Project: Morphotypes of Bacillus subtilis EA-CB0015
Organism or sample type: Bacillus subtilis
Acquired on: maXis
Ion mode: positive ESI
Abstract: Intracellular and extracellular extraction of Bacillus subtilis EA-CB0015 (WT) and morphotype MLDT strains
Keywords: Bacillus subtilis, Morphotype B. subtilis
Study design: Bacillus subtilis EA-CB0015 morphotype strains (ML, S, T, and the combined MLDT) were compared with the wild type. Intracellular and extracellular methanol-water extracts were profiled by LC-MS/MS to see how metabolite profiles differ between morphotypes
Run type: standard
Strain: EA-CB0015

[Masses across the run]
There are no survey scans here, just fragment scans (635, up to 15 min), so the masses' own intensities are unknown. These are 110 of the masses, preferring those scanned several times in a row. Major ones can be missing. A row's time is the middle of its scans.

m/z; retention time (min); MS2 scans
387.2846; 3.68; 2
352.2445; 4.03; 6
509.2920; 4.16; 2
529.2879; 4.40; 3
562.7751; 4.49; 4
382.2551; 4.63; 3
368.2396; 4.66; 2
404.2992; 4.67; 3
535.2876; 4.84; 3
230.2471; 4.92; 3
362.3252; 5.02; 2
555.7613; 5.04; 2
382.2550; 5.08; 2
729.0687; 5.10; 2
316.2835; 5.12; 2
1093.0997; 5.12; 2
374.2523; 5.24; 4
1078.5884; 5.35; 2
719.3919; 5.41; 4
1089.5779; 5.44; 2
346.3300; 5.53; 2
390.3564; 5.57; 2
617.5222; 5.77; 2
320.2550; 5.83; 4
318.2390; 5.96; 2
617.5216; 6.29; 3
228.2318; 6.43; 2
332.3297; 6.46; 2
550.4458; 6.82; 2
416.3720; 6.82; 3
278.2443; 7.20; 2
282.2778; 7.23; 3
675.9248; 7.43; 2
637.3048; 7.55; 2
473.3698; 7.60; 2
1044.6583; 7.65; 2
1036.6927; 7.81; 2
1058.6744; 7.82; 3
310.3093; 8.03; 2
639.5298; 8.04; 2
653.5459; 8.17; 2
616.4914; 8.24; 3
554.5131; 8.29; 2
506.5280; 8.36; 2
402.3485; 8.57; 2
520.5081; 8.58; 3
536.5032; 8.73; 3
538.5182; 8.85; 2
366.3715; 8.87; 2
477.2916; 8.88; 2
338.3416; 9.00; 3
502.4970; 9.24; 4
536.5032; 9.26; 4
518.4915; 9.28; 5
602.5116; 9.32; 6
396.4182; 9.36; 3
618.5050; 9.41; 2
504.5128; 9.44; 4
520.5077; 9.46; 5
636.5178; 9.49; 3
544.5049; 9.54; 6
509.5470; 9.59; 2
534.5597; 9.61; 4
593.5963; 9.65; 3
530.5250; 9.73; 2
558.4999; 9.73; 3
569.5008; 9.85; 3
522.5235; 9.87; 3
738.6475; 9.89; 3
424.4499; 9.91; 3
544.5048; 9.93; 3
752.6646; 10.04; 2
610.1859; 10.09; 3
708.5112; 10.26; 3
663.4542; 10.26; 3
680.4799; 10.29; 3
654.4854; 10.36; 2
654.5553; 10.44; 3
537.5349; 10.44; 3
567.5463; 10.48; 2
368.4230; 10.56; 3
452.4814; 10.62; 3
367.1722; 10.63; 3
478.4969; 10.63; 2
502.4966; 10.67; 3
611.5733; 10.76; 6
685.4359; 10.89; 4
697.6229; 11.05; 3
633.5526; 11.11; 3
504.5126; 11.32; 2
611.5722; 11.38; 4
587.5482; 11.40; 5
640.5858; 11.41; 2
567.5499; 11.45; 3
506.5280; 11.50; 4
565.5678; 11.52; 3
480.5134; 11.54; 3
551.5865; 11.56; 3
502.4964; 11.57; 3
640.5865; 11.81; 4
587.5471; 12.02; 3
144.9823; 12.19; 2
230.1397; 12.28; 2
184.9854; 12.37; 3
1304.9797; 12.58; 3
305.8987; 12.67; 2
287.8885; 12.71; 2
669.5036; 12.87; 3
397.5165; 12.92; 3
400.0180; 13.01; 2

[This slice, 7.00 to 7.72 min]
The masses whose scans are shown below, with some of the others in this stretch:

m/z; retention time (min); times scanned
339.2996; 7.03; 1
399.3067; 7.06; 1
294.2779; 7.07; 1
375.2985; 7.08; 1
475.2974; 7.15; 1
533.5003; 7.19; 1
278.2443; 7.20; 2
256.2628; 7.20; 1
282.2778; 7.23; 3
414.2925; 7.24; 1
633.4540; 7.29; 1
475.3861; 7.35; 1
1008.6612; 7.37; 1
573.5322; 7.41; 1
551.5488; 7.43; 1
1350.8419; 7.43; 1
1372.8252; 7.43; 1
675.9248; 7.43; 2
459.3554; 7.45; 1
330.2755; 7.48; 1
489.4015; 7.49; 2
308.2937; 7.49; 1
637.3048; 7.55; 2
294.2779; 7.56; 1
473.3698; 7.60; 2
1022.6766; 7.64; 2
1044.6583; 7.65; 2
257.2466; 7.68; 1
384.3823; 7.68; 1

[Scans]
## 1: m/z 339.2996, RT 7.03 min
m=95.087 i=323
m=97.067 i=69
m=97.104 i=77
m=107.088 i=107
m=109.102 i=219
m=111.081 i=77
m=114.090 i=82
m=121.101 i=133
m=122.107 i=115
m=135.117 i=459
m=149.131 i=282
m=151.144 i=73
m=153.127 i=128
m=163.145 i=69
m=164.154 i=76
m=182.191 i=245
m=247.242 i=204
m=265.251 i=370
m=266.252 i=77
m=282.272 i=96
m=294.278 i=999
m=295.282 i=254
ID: Ion C20H39N2O2+, likely [M+H]+ of C20H38N2O2; structure open.
Possible structures for C20H38N2O2 [M+H]+ (probability): N-(2-amino-2-oxoethyl)octadec-9-enamide, CCCCCCCCC=CCCCCCCCC(=O)NCC(N)=O (45%); N-(2-aminoacetyl)octadec-9-enamide, CCCCCCCCC=CCCCCCCCC(=O)NC(=O)CN (5%); something else (50%)
Peak formulas, by exact mass: 95.087 C7H11+; 109.102 C8H13+; 111.081 C7H11O+; 121.101 C9H13+; 135.117 C10H15+; 149.131 C11H17+; 153.127 C10H17O+; 163.145 C7H19N2O2+; 182.191 C12H24N+; 247.242 C18H31+; 265.251 C18H33O+; 294.278 C19H36NO+

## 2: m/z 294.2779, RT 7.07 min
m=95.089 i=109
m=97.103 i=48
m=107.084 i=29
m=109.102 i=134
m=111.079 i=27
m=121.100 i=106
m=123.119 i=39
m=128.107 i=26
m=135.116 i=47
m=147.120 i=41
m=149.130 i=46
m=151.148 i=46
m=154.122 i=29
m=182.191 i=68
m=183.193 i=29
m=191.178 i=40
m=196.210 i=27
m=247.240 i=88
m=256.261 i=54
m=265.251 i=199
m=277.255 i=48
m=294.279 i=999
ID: Ion formula probably C19H36NO+.
Possible structures for C19H35NO [M+H]+ (probability): hydroxy perhexiline, OC1CCC(C(CC2CCCCN2)C2CCCCC2)CC1 (7%); something else (93%)
Peak formulas, by exact mass: 97.103 C7H13+; 109.102 C8H13+; 111.079 C7H11O+; 121.100 C9H13+; 128.107 C7H14NO+; 151.148 C11H19+; 154.122 C9H16NO+; 182.191 C12H24N+; 191.178 C14H23+; 265.251 C18H33O+; 277.255 C19H33O+; 294.279 C19H36NO+ (precursor)

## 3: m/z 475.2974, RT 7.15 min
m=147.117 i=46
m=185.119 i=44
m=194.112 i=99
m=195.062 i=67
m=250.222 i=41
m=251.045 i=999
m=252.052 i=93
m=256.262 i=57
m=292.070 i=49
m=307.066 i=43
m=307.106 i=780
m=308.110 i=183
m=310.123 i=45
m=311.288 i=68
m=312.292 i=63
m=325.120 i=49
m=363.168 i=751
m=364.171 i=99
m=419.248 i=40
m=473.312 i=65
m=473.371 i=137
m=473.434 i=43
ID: Composition C28H44O4P+; not identified further. A better scan would help confirm this.

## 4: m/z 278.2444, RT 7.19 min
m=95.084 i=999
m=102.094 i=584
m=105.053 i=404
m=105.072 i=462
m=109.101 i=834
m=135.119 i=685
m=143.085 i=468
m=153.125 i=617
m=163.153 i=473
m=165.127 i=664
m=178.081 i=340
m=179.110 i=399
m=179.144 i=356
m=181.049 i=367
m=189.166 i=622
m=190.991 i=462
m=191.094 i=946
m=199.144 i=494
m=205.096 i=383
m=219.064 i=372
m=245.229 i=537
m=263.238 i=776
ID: Ion formula probably C16H33NNaO+. Another ion of the same compound would help confirm this. Much of the strong signal is not assigned to this ion.

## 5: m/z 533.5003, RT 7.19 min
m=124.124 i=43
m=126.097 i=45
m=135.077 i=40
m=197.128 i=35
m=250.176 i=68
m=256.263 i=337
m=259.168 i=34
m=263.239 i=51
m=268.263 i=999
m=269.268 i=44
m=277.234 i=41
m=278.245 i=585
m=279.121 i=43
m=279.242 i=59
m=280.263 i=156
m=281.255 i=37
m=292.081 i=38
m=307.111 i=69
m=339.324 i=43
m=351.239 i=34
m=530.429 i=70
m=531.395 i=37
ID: Tentatively the lipid FA 15:0 amide of methylamine (C16H33NO, [2M+Na]+). Another ion of the same compound would help confirm this.
Peak formulas, by exact mass: 135.077 C7H12NaO+; 250.176 C13H25NNaO2+; 256.263 C16H34NO+; 263.239 C18H31O+; 268.263 C17H34NO+; 278.245 C16H33NNaO+; 339.324 C22H43O2+

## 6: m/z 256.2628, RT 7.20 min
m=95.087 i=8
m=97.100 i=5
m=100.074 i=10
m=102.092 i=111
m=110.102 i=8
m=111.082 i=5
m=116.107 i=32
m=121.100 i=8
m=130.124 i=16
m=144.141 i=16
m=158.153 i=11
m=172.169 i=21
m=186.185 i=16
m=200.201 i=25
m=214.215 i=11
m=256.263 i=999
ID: Elutes with scan 5, and the two masses fit one molecule, C16H33NO, as [2M+Na]+ there and [M+H]+ here. The ion is then C16H34NO+.
Peak formulas, by exact mass: 95.087 C7H11+; 97.100 C7H13+; 102.092 C5H12NO+; 111.082 C7H11O+; 116.107 C6H14NO+; 130.124 C7H16NO+; 172.169 C10H22NO+; 186.185 C11H24NO+; 200.201 C12H26NO+; 214.215 C13H28NO+; 256.263 C16H34NO+ (precursor)

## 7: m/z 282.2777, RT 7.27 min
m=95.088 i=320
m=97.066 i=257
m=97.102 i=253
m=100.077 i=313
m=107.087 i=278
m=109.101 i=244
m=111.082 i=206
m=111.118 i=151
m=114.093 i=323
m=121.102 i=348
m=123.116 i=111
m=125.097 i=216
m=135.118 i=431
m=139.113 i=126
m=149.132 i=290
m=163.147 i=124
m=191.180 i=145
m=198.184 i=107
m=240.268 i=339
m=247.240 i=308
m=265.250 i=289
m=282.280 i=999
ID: Ion C18H36NO+, likely [M+H]+ of C18H35NO; structure open. Class: Fatty Acyls.
Peak formulas, by exact mass: 97.066 C6H9O+; 97.102 C7H13+; 100.077 C5H10NO+; 109.101 C8H13+; 111.082 C7H11O+; 111.118 C8H15+; 114.093 C6H12NO+; 121.102 C9H13+; 123.116 C9H15+; 125.097 C8H13O+; 135.118 C10H15+; 139.113 C9H15O+; 149.132 C11H17+; 198.184 C12H24NO+; 240.268 C16H34N+; 282.280 C18H36NO+ (precursor)

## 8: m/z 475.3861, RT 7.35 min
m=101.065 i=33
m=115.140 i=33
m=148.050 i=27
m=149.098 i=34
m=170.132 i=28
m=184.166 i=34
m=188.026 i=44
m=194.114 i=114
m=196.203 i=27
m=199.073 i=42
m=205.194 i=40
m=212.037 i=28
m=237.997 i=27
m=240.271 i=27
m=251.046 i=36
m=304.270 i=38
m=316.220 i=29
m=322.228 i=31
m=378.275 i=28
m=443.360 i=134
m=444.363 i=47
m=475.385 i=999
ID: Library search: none. Formula: undetermined. Losses from the precursor: CH4O to 443.360.

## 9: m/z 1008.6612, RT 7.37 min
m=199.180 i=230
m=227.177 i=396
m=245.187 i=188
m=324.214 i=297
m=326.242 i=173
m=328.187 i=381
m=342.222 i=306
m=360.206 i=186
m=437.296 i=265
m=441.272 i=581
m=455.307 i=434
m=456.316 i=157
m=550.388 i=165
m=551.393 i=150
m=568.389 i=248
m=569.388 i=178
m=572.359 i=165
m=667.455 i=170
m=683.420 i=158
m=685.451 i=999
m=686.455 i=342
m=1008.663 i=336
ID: Likely Surfactin A, CC(C)CCCCCCCC1CC(=O)NC(CCC(=O)O)C(=O)NC(CC(C)C)C(=O)NC(CC(C)C)C(=O)NC(C(C)C)C(=O)NC(CC(=O)O)C(=O)NC(CC(C)C)C(=O)NC(CC(C)C)C(=O)O1 or a close isomer (C51H89N7O13, [M+H]+). Class: Peptidomimetics.
Possible structures for C51H89N7O13 [M+H]+ (probability): Surfactin A, CC(C)CCCCCCCC1CC(=O)NC(CCC(=O)O)C(=O)NC(CC(C)C)C(=O)NC(CC(C)C)C(=O)NC(C(C)C)C(=O)NC(CC(=O)O)C(=O)NC(CC(C)C)C(=O)NC(CC(C)C)C(=O)O1 (13%); CCC(C)CCCCCCC1CC(=O)NC(CCC(=O)O)C(=O)NC(CC(C)C)C(=O)NC(CC(C)C)C(=O)NC(C(C)C)C(=O)NC(CC(=O)O)C(=O)NC(CC(C)C)C(=O)NC(CC(C)C)C(=O)O1 (7%); CCC(C)C1NC(=O)C(CC(C)C)NC(=O)C(CC(=O)O)NC(=O)C(C(C)C)NC(=O)C(CC(C)C)NC(=O)C(CC(C)C)NC(=O)C(CCC(=O)O)NC(=O)CC(CCCCCCCC(C)C)OC1=O (5%); something else (75%)
Peak formulas, by exact mass: 199.180 C11H23N2O+; 227.177 C12H23N2O2+; 245.187 C12H25N2O3+; 1008.663 C51H90N7O13+ (precursor)

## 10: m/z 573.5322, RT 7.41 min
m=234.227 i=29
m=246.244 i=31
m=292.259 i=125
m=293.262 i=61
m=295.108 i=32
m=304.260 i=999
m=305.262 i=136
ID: Ion C35H70N2NaO2+, likely [M+Na]+ of C35H70N2O2; structure open. Another ion of the same compound would help confirm this.
Peak formulas, by exact mass: 304.260 C18H35NNaO+

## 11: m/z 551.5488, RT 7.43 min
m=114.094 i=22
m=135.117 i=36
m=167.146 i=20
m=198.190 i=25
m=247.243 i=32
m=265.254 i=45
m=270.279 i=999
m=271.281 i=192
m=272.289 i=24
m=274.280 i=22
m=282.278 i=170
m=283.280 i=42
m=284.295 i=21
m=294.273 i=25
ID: Appears at about the same time as scan 10, and the two masses fit one molecule, C35H70N2O2, as [M+Na]+ there and [M+H]+ here. That would make the ion C35H71N2O2+.
Peak formulas, by exact mass: 265.254 C18H33O+; 270.279 C17H36NO+; 282.278 C18H36NO+

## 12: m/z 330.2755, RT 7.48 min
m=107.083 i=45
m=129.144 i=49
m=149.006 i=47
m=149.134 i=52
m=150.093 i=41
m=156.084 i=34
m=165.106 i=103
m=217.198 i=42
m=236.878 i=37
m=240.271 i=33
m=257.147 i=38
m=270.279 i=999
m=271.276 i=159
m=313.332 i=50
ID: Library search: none. Candidate ion formulas, none certain: C17H36N3O3+, score 0.16. By mass alone: 149.134 C11H17+.

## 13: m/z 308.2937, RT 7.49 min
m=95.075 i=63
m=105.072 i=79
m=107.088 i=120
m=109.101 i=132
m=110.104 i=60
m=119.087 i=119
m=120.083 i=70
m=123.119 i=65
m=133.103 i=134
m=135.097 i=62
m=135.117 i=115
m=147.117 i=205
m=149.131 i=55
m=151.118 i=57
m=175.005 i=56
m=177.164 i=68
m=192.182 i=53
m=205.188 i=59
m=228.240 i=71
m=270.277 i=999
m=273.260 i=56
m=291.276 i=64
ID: Ion formula probably C20H38NO+.

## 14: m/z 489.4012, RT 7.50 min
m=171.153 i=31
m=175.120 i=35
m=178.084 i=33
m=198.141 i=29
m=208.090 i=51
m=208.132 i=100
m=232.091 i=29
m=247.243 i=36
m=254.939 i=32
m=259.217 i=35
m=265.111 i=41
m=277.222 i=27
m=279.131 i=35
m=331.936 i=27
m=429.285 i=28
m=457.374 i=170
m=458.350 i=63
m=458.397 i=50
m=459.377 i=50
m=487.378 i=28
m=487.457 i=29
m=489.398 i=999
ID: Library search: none. Candidate ion formulas, none certain: C25H53N4O5+, score 0.08.

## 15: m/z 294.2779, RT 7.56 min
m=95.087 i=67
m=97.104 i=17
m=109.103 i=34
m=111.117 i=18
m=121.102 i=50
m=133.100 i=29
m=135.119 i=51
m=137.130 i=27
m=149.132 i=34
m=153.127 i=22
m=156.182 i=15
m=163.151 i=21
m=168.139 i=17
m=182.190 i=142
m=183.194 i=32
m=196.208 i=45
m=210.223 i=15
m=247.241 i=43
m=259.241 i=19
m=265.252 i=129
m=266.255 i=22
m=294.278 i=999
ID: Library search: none. Formula: undetermined. Losses from the precursor: H2O + NH3 to 259.241. By mass alone: 121.102 C9H13+, 111.117 C8H15+.

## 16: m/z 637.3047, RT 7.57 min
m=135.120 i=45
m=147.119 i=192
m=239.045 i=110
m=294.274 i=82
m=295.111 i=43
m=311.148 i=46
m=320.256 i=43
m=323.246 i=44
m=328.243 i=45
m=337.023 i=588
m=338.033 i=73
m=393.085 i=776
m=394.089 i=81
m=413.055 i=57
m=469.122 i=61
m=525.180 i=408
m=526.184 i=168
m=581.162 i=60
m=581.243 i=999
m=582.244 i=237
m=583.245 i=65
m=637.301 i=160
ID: Ion formula probably C33H51O8P2+.
Possible structures for C33H50O8P2 [M+H]+ (probability): CC(C)(C)c1ccc(OP2(=O)OCC3(CO2)COP(=O)(Oc2ccc(C(C)(C)C)cc2C(C)(C)C)OC3)c(C(C)(C)C)c1 (47%); something else (53%)
Peak formulas, by exact mass: 393.085 C15H23O8P2+; 413.055 C17H19O8P2+; 469.122 C21H27O8P2+; 525.180 C25H35O8P2+; 581.243 C29H43O8P2+; 637.301 C33H51O8P2+ (precursor)

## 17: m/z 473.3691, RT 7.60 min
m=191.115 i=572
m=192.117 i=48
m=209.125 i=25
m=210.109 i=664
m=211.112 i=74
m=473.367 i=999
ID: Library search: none. Candidate ion formulas, none certain: C24H49N4O5+, score 0.13.

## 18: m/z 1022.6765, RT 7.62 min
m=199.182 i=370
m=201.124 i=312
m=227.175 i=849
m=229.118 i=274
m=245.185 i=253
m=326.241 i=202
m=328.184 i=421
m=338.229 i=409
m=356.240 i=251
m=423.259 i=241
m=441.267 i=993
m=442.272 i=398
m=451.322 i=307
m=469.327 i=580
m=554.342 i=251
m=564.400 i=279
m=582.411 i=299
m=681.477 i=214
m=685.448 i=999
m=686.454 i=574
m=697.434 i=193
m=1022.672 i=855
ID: [M+H]+ of C52H91N7O13: Surfactin B, CC(C)CCCCCCCCC1CC(=O)NC(CCC(=O)O)C(=O)NC(CC(C)C)C(=O)NC(CC(C)C)C(=O)NC(C(C)C)C(=O)NC(CC(=O)O)C(=O)NC(CC(C)C)C(=O)NC(CC(C)C)C(=O)O1, or an isomer much like it. Class: Peptidomimetics.
Possible structures for C52H91N7O13 [M+H]+ (probability): Surfactin B, CC(C)CCCCCCCCC1CC(=O)NC(CCC(=O)O)C(=O)NC(CC(C)C)C(=O)NC(CC(C)C)C(=O)NC(C(C)C)C(=O)NC(CC(=O)O)C(=O)NC(CC(C)C)C(=O)NC(CC(C)C)C(=O)O1 (20%); CCC(C)C1NC(=O)C(CC(C)C)NC(=O)C(CC(=O)O)NC(=O)C(C(C)C)NC(=O)C(CC(C)C)NC(=O)C(CC(C)C)NC(=O)C(CCC(=O)O)NC(=O)CC(CCCCCCCCC(C)C)OC1=O (14%); Surfactin, CCCCCCCCCCCC1CC(=O)NC(CCC(=O)O)C(=O)NC(CC(C)C)C(=O)NC(CC(C)C)C(=O)NC(C(C)C)C(=O)NC(CC(=O)O)C(=O)NC(CC(C)C)C(=O)NC(CC(C)C)C(=O)O1 (6%); COC(=O)CC1NC(=O)C(C(C)C)NC(=O)C(CC(C)C)NC(=O)C(CC(C)C)NC(=O)C(CCC(=O)O)NC(=O)CC(CCCCCCCCC(C)C)OC(=O)C(C(C)C)NC(=O)C(CC(C)C)NC1=O (4%); CCC(C)CCCCCCCC1CC(=O)NC(CCC(=O)O)C(=O)NC(CC(C)C)C(=O)NC(CC(C)C)C(=O)NC(C(C)C)C(=O)NC(CC(=O)O)C(=O)NC(CC(C)C)C(=O)NC(CC(C)C)C(=O)O1 (3%); something else (53%)
Peak formulas, by exact mass: 199.182 C11H23N2O+; 201.124 C9H17N2O3+; 229.118 C10H17N2O4+; 326.241 C12H32N5O5+; 1022.672 C52H92N7O13+ (precursor)

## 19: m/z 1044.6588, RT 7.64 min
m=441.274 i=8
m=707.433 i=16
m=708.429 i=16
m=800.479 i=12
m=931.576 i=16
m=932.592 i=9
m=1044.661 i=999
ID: Comes out with scan 18, and the two masses fit one molecule, C52H91N7O13, as [M+H]+ there and [M+Na]+ here. Likely Surfactin B, CC(C)CCCCCCCCC1CC(=O)NC(CCC(=O)O)C(=O)NC(CC(C)C)C(=O)NC(CC(C)C)C(=O)NC(C(C)C)C(=O)NC(CC(=O)O)C(=O)NC(CC(C)C)C(=O)NC(CC(C)C)C(=O)O1 or a close isomer (C52H91N7O13, [M+Na]+). Class: Peptidomimetics. A better scan would help confirm this.
Possible structures for C52H91N7O13 [M+Na]+ (probability): Surfactin B, CC(C)CCCCCCCCC1CC(=O)NC(CCC(=O)O)C(=O)NC(CC(C)C)C(=O)NC(CC(C)C)C(=O)NC(C(C)C)C(=O)NC(CC(=O)O)C(=O)NC(CC(C)C)C(=O)NC(CC(C)C)C(=O)O1 (42%); Surfactin, CCCCCCCCCCCC1CC(=O)NC(CCC(=O)O)C(=O)NC(CC(C)C)C(=O)NC(CC(C)C)C(=O)NC(C(C)C)C(=O)NC(CC(=O)O)C(=O)NC(CC(C)C)C(=O)NC(CC(C)C)C(=O)O1 (4%); something else (54%)

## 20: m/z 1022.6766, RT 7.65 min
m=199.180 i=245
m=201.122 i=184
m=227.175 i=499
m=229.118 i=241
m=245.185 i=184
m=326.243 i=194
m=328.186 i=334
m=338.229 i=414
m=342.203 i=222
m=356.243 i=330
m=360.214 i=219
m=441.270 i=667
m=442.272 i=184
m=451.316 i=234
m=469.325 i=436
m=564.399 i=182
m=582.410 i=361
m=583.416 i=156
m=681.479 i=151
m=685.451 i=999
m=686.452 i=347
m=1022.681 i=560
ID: Tentative: Surfactin B (C52H91N7O13, [M+H]+), CC(C)CCCCCCCCC1CC(=O)NC(CCC(=O)O)C(=O)NC(CC(C)C)C(=O)NC(CC(C)C)C(=O)NC(C(C)C)C(=O)NC(CC(=O)O)C(=O)NC(CC(C)C)C(=O)NC(CC(C)C)C(=O)O1, or a close isomer. Chain, branch and double-bond positions are not determined. Belongs to Organic acids and derivatives / Peptidomimetics.
Peak formulas, by exact mass: 227.175 C12H23N2O2+; 1022.681 C52H92N7O13+ (precursor)

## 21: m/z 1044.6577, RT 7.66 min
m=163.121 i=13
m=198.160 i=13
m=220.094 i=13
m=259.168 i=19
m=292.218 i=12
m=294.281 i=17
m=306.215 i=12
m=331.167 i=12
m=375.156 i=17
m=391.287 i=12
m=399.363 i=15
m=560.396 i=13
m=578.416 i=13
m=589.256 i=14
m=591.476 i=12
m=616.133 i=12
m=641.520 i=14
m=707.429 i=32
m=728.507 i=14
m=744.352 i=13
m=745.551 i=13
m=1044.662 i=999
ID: Comes out with scan 18, and the two masses fit one molecule, C52H91N7O13, as [M+H]+ there and [M+Na]+ here. [M+Na]+ of C52H91N7O13; a weak lead is Surfactin B, CC(C)CCCCCCCCC1CC(=O)NC(CCC(=O)O)C(=O)NC(CC(C)C)C(=O)NC(CC(C)C)C(=O)NC(C(C)C)C(=O)NC(CC(=O)O)C(=O)NC(CC(C)C)C(=O)NC(CC(C)C)C(=O)O1 or something close to it. Class: Peptidomimetics. A better scan would help confirm this.
Peak formulas, by exact mass: 294.281 C19H36NO+; 1044.662 C52H91N7NaO13+ (precursor)

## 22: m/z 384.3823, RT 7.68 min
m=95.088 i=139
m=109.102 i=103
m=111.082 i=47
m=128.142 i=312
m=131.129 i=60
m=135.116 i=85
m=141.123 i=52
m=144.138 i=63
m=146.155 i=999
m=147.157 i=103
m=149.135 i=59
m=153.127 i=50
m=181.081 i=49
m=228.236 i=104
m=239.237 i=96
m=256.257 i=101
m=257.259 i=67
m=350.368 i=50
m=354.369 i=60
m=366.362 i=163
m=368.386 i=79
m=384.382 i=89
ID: Ion C24H50NO2+, likely [M+H]+ of C24H49NO2; structure open.
Peak formulas, by exact mass: 109.102 C8H13+; 111.082 C7H11O+; 135.116 C10H15+; 144.138 C8H18NO+; 146.155 C8H20NO+; 153.127 C10H17O+; 239.237 C16H31O+; 384.382 C24H50NO2+ (precursor)

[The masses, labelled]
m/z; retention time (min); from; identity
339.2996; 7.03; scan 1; probably C20H38N2O2 [M+H]+
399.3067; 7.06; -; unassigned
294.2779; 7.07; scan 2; tentatively C19H36NO+
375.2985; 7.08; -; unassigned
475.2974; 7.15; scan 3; probably C28H44O4P+
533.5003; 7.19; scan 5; tentatively FA 15:0 amide of methylamine, C16H33NO [2M+Na]+
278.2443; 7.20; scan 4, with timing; probably [M+Na]+ of the molecule that gives 533.5003 (tentatively FA 15:0 amide of methylamine)
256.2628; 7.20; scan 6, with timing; probably [M+H]+ of the molecule that gives 533.5003 (tentatively FA 15:0 amide of methylamine)
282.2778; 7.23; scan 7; probably C18H35NO [M+H]+
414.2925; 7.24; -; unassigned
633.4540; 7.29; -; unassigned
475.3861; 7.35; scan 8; unassigned
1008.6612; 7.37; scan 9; likely Surfactin A or an isomer, C51H89N7O13 [M+H]+
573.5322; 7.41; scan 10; probably C35H70N2O2 [M+Na]+
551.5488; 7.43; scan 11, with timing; probably [M+H]+ of the molecule that gives 573.5322 (C35H70N2O2)
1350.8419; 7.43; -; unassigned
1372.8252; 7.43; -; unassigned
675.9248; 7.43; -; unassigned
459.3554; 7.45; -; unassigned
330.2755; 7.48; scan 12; unassigned
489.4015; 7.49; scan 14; unassigned
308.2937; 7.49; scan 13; tentatively C20H38NO+
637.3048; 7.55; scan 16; tentatively C33H51O8P2+
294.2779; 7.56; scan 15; unassigned
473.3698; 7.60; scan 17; unassigned
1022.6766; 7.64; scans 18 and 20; Surfactin B or an isomer, C52H91N7O13 [M+H]+
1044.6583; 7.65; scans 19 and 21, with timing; probably [M+Na]+ of the molecule that gives 1022.6766 (Surfactin B or an isomer)
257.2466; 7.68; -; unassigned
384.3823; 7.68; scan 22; probably C24H49NO2 [M+H]+

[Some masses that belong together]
- At 7.19 min, 3 masses probably come from one molecule, tentatively FA 15:0 amide of methylamine (C16H33NO): 533.5003 [2M+Na]+, 256.2628 [M+H]+ and 278.2443 [M+Na]+.
- At 7.41 min, 2 masses probably come from one molecule, C35H70N2O2: 573.5322 [M+Na]+ and 551.5488 [M+H]+.
- At 7.64 min, 2 masses probably come from one molecule, Surfactin B or an isomer (C52H91N7O13): 1022.6766 [M+H]+ and 1044.6583 [M+Na]+.